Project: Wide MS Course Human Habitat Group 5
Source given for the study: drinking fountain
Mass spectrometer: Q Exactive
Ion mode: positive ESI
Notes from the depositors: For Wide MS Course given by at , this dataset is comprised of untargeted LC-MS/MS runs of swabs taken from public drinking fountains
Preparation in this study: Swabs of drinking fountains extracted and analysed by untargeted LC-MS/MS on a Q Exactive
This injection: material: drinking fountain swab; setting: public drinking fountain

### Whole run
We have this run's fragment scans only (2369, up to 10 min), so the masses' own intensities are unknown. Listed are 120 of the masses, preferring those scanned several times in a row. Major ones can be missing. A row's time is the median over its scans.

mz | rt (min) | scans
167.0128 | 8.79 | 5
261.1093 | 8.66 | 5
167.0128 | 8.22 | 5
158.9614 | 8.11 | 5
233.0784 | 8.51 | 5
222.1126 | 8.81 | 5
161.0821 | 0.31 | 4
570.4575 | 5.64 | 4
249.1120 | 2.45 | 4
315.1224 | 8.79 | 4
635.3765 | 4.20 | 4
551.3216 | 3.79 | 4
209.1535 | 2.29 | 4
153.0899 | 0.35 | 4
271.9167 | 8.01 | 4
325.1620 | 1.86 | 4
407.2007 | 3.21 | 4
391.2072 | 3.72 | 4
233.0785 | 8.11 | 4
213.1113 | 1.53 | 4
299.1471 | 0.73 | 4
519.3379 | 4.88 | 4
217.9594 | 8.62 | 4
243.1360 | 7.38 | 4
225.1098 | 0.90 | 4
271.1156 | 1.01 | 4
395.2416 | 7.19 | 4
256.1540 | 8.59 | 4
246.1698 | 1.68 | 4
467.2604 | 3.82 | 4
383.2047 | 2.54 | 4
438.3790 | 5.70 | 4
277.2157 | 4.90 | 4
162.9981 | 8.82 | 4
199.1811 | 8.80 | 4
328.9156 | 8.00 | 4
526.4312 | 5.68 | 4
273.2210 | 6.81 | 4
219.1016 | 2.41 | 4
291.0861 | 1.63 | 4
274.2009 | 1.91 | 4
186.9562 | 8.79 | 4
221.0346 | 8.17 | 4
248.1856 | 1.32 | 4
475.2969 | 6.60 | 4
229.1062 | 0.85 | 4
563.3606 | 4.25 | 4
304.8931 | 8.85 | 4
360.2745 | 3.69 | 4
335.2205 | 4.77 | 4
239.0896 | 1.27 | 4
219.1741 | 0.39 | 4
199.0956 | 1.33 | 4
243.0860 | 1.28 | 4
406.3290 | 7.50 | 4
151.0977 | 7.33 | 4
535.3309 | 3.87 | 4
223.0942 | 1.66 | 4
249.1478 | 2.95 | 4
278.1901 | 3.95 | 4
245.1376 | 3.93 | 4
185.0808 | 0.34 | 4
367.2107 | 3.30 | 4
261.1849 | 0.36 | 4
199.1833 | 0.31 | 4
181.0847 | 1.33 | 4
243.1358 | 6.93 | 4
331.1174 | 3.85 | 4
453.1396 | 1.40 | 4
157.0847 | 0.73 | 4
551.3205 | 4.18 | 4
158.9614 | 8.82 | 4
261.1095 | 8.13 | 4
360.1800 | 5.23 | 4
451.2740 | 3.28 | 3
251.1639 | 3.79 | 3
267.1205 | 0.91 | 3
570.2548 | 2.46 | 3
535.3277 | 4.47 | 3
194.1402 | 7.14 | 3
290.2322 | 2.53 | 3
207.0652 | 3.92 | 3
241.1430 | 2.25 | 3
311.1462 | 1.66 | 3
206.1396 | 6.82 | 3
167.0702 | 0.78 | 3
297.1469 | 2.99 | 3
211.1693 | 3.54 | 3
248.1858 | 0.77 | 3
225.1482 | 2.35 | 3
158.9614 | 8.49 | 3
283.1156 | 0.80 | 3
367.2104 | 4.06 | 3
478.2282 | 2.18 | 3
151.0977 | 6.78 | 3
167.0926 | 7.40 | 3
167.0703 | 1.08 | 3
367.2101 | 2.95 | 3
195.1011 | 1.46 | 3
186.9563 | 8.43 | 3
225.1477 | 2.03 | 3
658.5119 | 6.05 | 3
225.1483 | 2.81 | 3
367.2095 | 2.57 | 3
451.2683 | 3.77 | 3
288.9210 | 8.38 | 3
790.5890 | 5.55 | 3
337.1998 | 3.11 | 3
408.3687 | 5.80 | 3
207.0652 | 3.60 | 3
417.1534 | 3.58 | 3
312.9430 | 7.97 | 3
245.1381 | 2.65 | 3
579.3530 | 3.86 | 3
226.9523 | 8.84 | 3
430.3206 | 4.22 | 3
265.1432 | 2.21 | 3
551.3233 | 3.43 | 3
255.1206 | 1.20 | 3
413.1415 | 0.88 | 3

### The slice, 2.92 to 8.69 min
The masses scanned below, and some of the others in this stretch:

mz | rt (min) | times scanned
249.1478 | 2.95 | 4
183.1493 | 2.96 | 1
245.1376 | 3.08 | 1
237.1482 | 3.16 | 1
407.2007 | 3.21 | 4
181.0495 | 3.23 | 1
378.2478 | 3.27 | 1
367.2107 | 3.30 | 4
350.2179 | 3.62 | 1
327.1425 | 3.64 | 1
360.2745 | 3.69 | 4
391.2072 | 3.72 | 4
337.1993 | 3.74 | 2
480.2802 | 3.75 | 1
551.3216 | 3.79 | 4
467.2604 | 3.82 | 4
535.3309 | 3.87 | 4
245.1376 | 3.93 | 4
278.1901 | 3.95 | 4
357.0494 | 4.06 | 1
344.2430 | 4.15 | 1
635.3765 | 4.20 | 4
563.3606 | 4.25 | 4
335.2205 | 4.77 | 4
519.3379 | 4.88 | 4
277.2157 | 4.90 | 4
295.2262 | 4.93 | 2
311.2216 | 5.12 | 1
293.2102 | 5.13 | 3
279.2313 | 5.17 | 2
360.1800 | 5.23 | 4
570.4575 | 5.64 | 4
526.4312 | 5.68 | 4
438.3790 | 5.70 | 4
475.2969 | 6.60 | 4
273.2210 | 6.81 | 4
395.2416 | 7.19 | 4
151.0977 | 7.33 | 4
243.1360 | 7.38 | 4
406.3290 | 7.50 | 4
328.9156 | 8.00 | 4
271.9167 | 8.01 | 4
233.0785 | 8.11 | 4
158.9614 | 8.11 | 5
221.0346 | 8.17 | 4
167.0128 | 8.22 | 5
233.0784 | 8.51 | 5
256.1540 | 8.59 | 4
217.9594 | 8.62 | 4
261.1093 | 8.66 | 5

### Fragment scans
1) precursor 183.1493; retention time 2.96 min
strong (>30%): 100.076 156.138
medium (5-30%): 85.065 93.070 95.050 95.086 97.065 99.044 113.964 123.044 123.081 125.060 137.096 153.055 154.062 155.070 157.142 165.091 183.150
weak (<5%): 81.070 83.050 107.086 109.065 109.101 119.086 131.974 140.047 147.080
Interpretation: Ion C10H19N2O+, likely [M+H]+ of C10H18N2O; structure open.
Annotated peaks:
  81.070 = C6H9+
  83.050 = C5H7O+
  85.065 = C5H9O+ (loss of C5H10N2)
  93.070 = C7H9+ (loss of C3H10N2O)
  95.050 = C6H7O+ (loss of C4H12N2)
  95.086 = C7H11+ (loss of C3H8N2O)
  97.065 = C6H9O+ (loss of C4H10N2)
  100.076 = C5H10NO+ (loss of C5H9N)
  137.096 = C9H13O+ (loss of CH6N2)
  156.138 = C9H18NO+ (loss of HCN)
  183.150 = precursor

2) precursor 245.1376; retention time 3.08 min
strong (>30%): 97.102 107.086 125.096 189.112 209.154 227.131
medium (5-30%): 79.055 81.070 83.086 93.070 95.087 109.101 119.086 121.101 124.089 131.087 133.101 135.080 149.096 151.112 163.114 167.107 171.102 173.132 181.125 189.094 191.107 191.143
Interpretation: Best ion formula, uncertain: C12H21O5+. A better scan would help confirm this.
Annotated peaks:
  79.055 = C6H7+
  81.070 = C6H9+
  83.086 = C6H11+
  93.070 = C7H9+
  97.102 = C7H13+
  107.086 = C8H11+
  109.101 = C8H13+
  119.086 = C9H11+
  151.112 = C10H15O+ (loss of C2H6O4)
  167.107 = C10H15O2+ (loss of C2H6O3)
  171.102 = C9H15O3+ (loss of C3H6O2)
  189.112 = C9H17O4+ (loss of C3H4O)
  191.107 = C12H15O2+ (loss of 3 H2O)

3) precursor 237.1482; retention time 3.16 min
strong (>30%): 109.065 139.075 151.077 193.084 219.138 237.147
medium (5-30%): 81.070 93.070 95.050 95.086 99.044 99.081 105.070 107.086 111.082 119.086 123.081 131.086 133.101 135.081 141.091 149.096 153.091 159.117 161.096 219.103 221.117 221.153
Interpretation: Ion C14H21O3+, likely [M+H]+ of C14H20O3; structure open.
Possible structures for C14H20O3 [M+H]+ (probability):
  CC(=O)C=C(C)C12OOC(C=C1C)CC2(C)C 0.10
  something else 0.90
Annotated peaks:
  81.070 = C6H9+
  93.070 = C7H9+
  95.050 = C6H7O+
  95.086 = C7H11+
  99.044 = C5H7O2+
  99.081 = C6H11O+
  105.070 = C8H9+
  107.086 = C8H11+
  109.065 = C7H9O+
  119.086 = C9H11+
  131.086 = C10H11+
  139.075 = C8H11O2+ (loss of C6H10O)
  141.091 = C8H13O2+ (loss of C6H8O)
  159.117 = C12H15+ (loss of C2H6O3)
  161.096 = C11H13O+ (loss of C3H8O2)
  219.138 = C14H19O2+ (loss of H2O)
  221.117 = C13H17O3+ (loss of CH4)
  237.147 = precursor

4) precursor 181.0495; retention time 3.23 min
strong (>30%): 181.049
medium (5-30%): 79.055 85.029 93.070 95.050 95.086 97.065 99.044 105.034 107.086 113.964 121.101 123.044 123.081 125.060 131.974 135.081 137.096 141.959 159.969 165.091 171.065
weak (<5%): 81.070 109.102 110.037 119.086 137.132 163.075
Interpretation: Composition C9H9O4+; not identified further.

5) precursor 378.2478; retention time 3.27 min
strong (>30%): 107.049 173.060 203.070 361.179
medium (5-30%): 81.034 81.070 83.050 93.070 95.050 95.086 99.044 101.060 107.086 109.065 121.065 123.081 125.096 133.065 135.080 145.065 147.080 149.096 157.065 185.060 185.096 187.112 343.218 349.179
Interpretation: By mass alone: 121.065 C8H9O+, 109.065 C7H9O+, 107.086 C8H11+, 107.049 C7H7O+, 101.060 C5H9O2+, 99.044 C5H7O2+, 95.086 C7H11+, 95.050 C6H7O+, 93.070 C7H9+, 83.050 C5H7O+, 81.070 C6H9+, 81.034 C5H5O+.

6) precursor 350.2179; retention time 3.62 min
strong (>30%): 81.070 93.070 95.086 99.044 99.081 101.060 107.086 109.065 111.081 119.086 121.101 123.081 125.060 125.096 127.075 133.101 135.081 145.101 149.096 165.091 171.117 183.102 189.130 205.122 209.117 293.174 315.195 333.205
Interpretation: By mass alone: 145.101 C11H13+, 127.075 C7H11O2+, 125.060 C7H9O2+, 119.086 C9H11+, 111.081 C7H11O+, 109.065 C7H9O+, 107.086 C8H11+, 101.060 C5H9O2+, 99.081 C6H11O+, 99.044 C5H7O2+, 95.086 C7H11+, 93.070 C7H9+, 81.070 C6H9+.

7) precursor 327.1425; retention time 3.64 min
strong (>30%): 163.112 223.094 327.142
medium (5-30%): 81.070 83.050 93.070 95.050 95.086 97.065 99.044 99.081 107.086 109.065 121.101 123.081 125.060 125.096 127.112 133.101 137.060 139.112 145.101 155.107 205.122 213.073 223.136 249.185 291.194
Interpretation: By mass alone: 155.107 C9H15O2+, 145.101 C11H13+, 139.112 C9H15O+, 127.112 C8H15O+, 125.060 C7H9O2+, 109.065 C7H9O+, 107.086 C8H11+, 99.081 C6H11O+, 99.044 C5H7O2+, 97.065 C6H9O+, 95.086 C7H11+, 95.050 C6H7O+, 93.070 C7H9+, 83.050 C5H7O+, 81.070 C6H9+.

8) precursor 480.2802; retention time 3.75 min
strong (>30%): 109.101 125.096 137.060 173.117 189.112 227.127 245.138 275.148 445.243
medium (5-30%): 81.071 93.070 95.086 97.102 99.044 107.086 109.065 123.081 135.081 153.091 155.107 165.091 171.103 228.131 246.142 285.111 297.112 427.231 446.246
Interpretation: Best ion formula, uncertain: C22H42NO10+.
Annotated peaks:
  81.071 = C6H9+
  93.070 = C7H9+
  95.086 = C7H11+
  97.102 = C7H13+
  99.044 = C5H7O2+
  107.086 = C8H11+
  109.065 = C7H9O+
  109.101 = C8H13+
  137.060 = C8H9O2+
  155.107 = C9H15O2+
  165.091 = C10H13O2+
  173.117 = C9H17O3+
  189.112 = C9H17O4+
  227.127 = C12H19O4+
  245.138 = C12H21O5+
  275.148 = C13H23O6+
  427.231 = C22H35O8+ (loss of 2 H2O + NH3)
  445.243 = C22H37O9+ (loss of H2O + NH3)

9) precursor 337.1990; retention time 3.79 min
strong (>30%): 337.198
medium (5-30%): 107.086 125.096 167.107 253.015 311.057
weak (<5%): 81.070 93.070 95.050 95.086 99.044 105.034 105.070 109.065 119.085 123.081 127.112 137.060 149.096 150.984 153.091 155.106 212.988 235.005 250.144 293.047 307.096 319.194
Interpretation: By mass alone: 127.112 C8H15O+, 119.085 C9H11+, 109.065 C7H9O+, 107.086 C8H11+, 105.070 C8H9+, 99.044 C5H7O2+, 95.086 C7H11+, 95.050 C6H7O+, 93.070 C7H9+, 81.070 C6H9+.

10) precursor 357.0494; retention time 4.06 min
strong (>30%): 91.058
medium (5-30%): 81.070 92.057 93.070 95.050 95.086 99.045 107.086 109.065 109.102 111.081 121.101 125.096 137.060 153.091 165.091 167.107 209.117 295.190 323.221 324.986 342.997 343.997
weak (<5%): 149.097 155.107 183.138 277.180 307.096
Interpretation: By mass alone: 111.081 C7H11O+, 109.102 C8H13+, 109.065 C7H9O+, 107.086 C8H11+, 99.045 C5H7O2+, 95.086 C7H11+, 95.050 C6H7O+, 93.070 C7H9+, 81.070 C6H9+. Candidate ion formulas, none certain: C12H13N4O7S+ 0.23.

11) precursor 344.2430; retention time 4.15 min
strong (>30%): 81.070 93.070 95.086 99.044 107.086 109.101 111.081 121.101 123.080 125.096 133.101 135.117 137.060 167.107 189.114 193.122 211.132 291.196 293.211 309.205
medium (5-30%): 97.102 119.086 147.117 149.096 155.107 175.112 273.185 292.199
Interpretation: Best ion formula, uncertain: C18H34NO5+.
Annotated peaks:
  81.070 = C6H9+
  93.070 = C7H9+
  95.086 = C7H11+
  97.102 = C7H13+
  99.044 = C5H7O2+
  107.086 = C8H11+
  109.101 = C8H13+
  111.081 = C7H11O+
  119.086 = C9H11+
  135.117 = C10H15+
  137.060 = C8H9O2+
  147.117 = C11H15+
  155.107 = C9H15O2+
  167.107 = C10H15O2+
  175.112 = C12H15O+
  189.114 = C12H15NO+•
  211.132 = C12H19O3+
  273.185 = C18H25O2+
  291.196 = C18H27O3+ (loss of 2 H2O + NH3)
  309.205 = C18H29O4+ (loss of H2O + NH3)

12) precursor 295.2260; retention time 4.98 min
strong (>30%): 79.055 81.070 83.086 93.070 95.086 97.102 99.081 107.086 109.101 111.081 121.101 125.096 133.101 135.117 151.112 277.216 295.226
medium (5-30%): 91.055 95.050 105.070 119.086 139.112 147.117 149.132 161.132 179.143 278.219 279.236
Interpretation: Composition C18H31O3+; not identified further.
Annotated peaks:
  79.055 = C6H7+
  81.070 = C6H9+
  83.086 = C6H11+
  91.055 = C7H7+
  93.070 = C7H9+
  95.050 = C6H7O+
  95.086 = C7H11+
  97.102 = C7H13+
  99.081 = C6H11O+
  105.070 = C8H9+
  107.086 = C8H11+
  109.101 = C8H13+
  111.081 = C7H11O+
  119.086 = C9H11+
  135.117 = C10H15+
  139.112 = C9H15O+
  147.117 = C11H15+
  149.132 = C11H17+
  151.112 = C10H15O+
  161.132 = C12H17+
  179.143 = C12H19O+
  277.216 = C18H29O2+ (loss of H2O)
  295.226 = precursor

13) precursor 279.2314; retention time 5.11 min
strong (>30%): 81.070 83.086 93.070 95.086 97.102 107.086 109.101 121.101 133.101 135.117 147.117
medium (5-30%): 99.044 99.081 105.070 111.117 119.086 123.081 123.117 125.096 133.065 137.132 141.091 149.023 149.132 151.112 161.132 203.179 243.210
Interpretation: Composition C18H31O2+; not identified further. Likely class: Fatty Acyls.
Annotated peaks:
  81.070 = C6H9+
  83.086 = C6H11+
  93.070 = C7H9+
  95.086 = C7H11+
  97.102 = C7H13+
  99.044 = C5H7O2+
  99.081 = C6H11O+
  105.070 = C8H9+
  107.086 = C8H11+
  109.101 = C8H13+
  111.117 = C8H15+
  119.086 = C9H11+
  123.117 = C9H15+
  133.065 = C9H9O+
  135.117 = C10H15+
  137.132 = C10H17+
  141.091 = C8H13O2+
  147.117 = C11H15+
  149.132 = C11H17+
  151.112 = C10H15O+
  161.132 = C12H17+
  203.179 = C15H23+ (loss of C3H8O2)
  243.210 = C18H27+ (loss of 2 H2O)

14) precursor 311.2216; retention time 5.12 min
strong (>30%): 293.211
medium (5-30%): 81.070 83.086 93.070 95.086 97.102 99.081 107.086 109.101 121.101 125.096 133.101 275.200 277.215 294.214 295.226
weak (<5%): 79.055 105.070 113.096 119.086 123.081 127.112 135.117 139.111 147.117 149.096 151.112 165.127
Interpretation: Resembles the [M+H]+ spectrum of FA 18:2;O (m/z 297.2424); the precursor differs by +O -H2. That gives C18H30O4 ([M+H]+). The scaffold is a hypothesis.
Annotated peaks:
  79.055 = C6H7+
  81.070 = C6H9+
  83.086 = C6H11+
  93.070 = C7H9+
  95.086 = C7H11+
  97.102 = C7H13+
  99.081 = C6H11O+
  105.070 = C8H9+
  107.086 = C8H11+
  109.101 = C8H13+
  119.086 = C9H11+
  127.112 = C8H15O+
  135.117 = C10H15+
  139.111 = C9H15O+
  147.117 = C11H15+
  151.112 = C10H15O+
  165.127 = C11H17O+
  275.200 = C18H27O2+ (loss of 2 H2O)
  293.211 = C18H29O3+ (loss of H2O)

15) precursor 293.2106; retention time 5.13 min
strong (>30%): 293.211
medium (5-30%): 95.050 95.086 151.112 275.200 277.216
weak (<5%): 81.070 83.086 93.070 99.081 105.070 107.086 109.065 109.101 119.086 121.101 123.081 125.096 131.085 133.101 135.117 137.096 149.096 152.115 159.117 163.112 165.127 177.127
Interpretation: Composition C18H29O3+; not identified further.
Annotated peaks:
  81.070 = C6H9+
  83.086 = C6H11+
  93.070 = C7H9+
  95.050 = C6H7O+
  95.086 = C7H11+
  99.081 = C6H11O+
  105.070 = C8H9+
  107.086 = C8H11+
  109.065 = C7H9O+
  109.101 = C8H13+
  119.086 = C9H11+
  131.085 = C10H11+
  135.117 = C10H15+
  137.096 = C9H13O+
  151.112 = C10H15O+
  159.117 = C12H15+
  163.112 = C11H15O+
  165.127 = C11H17O+
  177.127 = C12H17O+
  275.200 = C18H27O2+ (loss of H2O)
  293.211 = precursor

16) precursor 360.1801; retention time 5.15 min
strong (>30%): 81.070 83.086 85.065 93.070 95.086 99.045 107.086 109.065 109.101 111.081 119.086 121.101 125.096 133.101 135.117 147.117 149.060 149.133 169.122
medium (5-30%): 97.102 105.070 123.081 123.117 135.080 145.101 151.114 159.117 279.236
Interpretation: Best ion formula, uncertain: C20H26NO5+.
Annotated peaks:
  81.070 = C6H9+
  83.086 = C6H11+
  85.065 = C5H9O+
  93.070 = C7H9+
  95.086 = C7H11+
  97.102 = C7H13+
  99.045 = C5H7O2+
  105.070 = C8H9+
  107.086 = C8H11+
  109.065 = C7H9O+
  109.101 = C8H13+
  111.081 = C7H11O+
  119.086 = C9H11+
  123.117 = C9H15+
  135.117 = C10H15+
  145.101 = C11H13+
  147.117 = C11H15+
  149.060 = C9H9O2+
  149.133 = C11H17+
  159.117 = C12H15+
  169.122 = C10H17O2+

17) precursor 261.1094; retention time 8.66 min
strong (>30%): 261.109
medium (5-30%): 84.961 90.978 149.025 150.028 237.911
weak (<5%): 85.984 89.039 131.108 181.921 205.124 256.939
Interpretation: Reads as inorganic or metal-containing ion. A better scan would help confirm this.

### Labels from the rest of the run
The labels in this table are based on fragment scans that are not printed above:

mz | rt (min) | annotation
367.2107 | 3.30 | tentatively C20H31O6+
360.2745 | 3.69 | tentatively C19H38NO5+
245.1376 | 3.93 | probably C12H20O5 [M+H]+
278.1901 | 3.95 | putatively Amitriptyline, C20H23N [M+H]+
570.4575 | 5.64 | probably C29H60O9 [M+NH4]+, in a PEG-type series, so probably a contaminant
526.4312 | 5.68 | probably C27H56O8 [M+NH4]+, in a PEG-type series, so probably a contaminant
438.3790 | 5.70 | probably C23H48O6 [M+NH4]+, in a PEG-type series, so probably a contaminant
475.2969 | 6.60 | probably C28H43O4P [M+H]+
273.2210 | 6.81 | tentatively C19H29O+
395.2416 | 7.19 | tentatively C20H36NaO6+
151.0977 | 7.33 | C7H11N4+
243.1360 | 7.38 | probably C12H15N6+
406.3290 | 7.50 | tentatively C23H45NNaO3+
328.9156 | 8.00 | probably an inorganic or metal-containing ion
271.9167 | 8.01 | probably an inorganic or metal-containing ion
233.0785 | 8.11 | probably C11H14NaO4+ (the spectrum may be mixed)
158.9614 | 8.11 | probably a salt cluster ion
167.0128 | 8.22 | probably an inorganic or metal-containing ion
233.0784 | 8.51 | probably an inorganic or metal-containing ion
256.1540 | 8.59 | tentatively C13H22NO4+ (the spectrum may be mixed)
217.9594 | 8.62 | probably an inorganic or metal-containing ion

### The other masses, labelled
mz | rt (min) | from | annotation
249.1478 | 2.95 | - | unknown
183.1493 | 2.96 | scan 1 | probably C10H18N2O [M+H]+
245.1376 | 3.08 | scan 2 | tentatively C12H21O5+
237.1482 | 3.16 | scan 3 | probably C14H20O3 [M+H]+
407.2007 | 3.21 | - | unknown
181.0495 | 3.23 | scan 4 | probably C9H9O4+
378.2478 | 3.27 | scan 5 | unknown
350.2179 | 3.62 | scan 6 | unknown
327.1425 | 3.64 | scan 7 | unknown
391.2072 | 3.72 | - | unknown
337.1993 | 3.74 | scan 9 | unknown
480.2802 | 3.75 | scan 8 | tentatively C22H42NO10+
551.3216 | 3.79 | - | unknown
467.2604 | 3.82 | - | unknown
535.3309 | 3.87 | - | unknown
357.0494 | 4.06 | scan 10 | unknown
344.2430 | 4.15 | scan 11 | tentatively C18H34NO5+
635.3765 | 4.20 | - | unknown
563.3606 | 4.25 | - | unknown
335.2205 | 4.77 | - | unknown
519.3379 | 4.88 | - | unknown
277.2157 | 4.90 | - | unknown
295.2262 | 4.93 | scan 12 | C18H31O3+
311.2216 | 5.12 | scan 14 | probably C18H30O4 [M+H]+
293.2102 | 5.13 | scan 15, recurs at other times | C18H29O3+ (perhaps background, or a peak's tail)
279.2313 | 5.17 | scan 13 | C18H31O2+
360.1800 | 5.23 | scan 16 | tentatively C20H26NO5+
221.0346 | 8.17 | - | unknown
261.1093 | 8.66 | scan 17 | probably an inorganic or metal-containing ion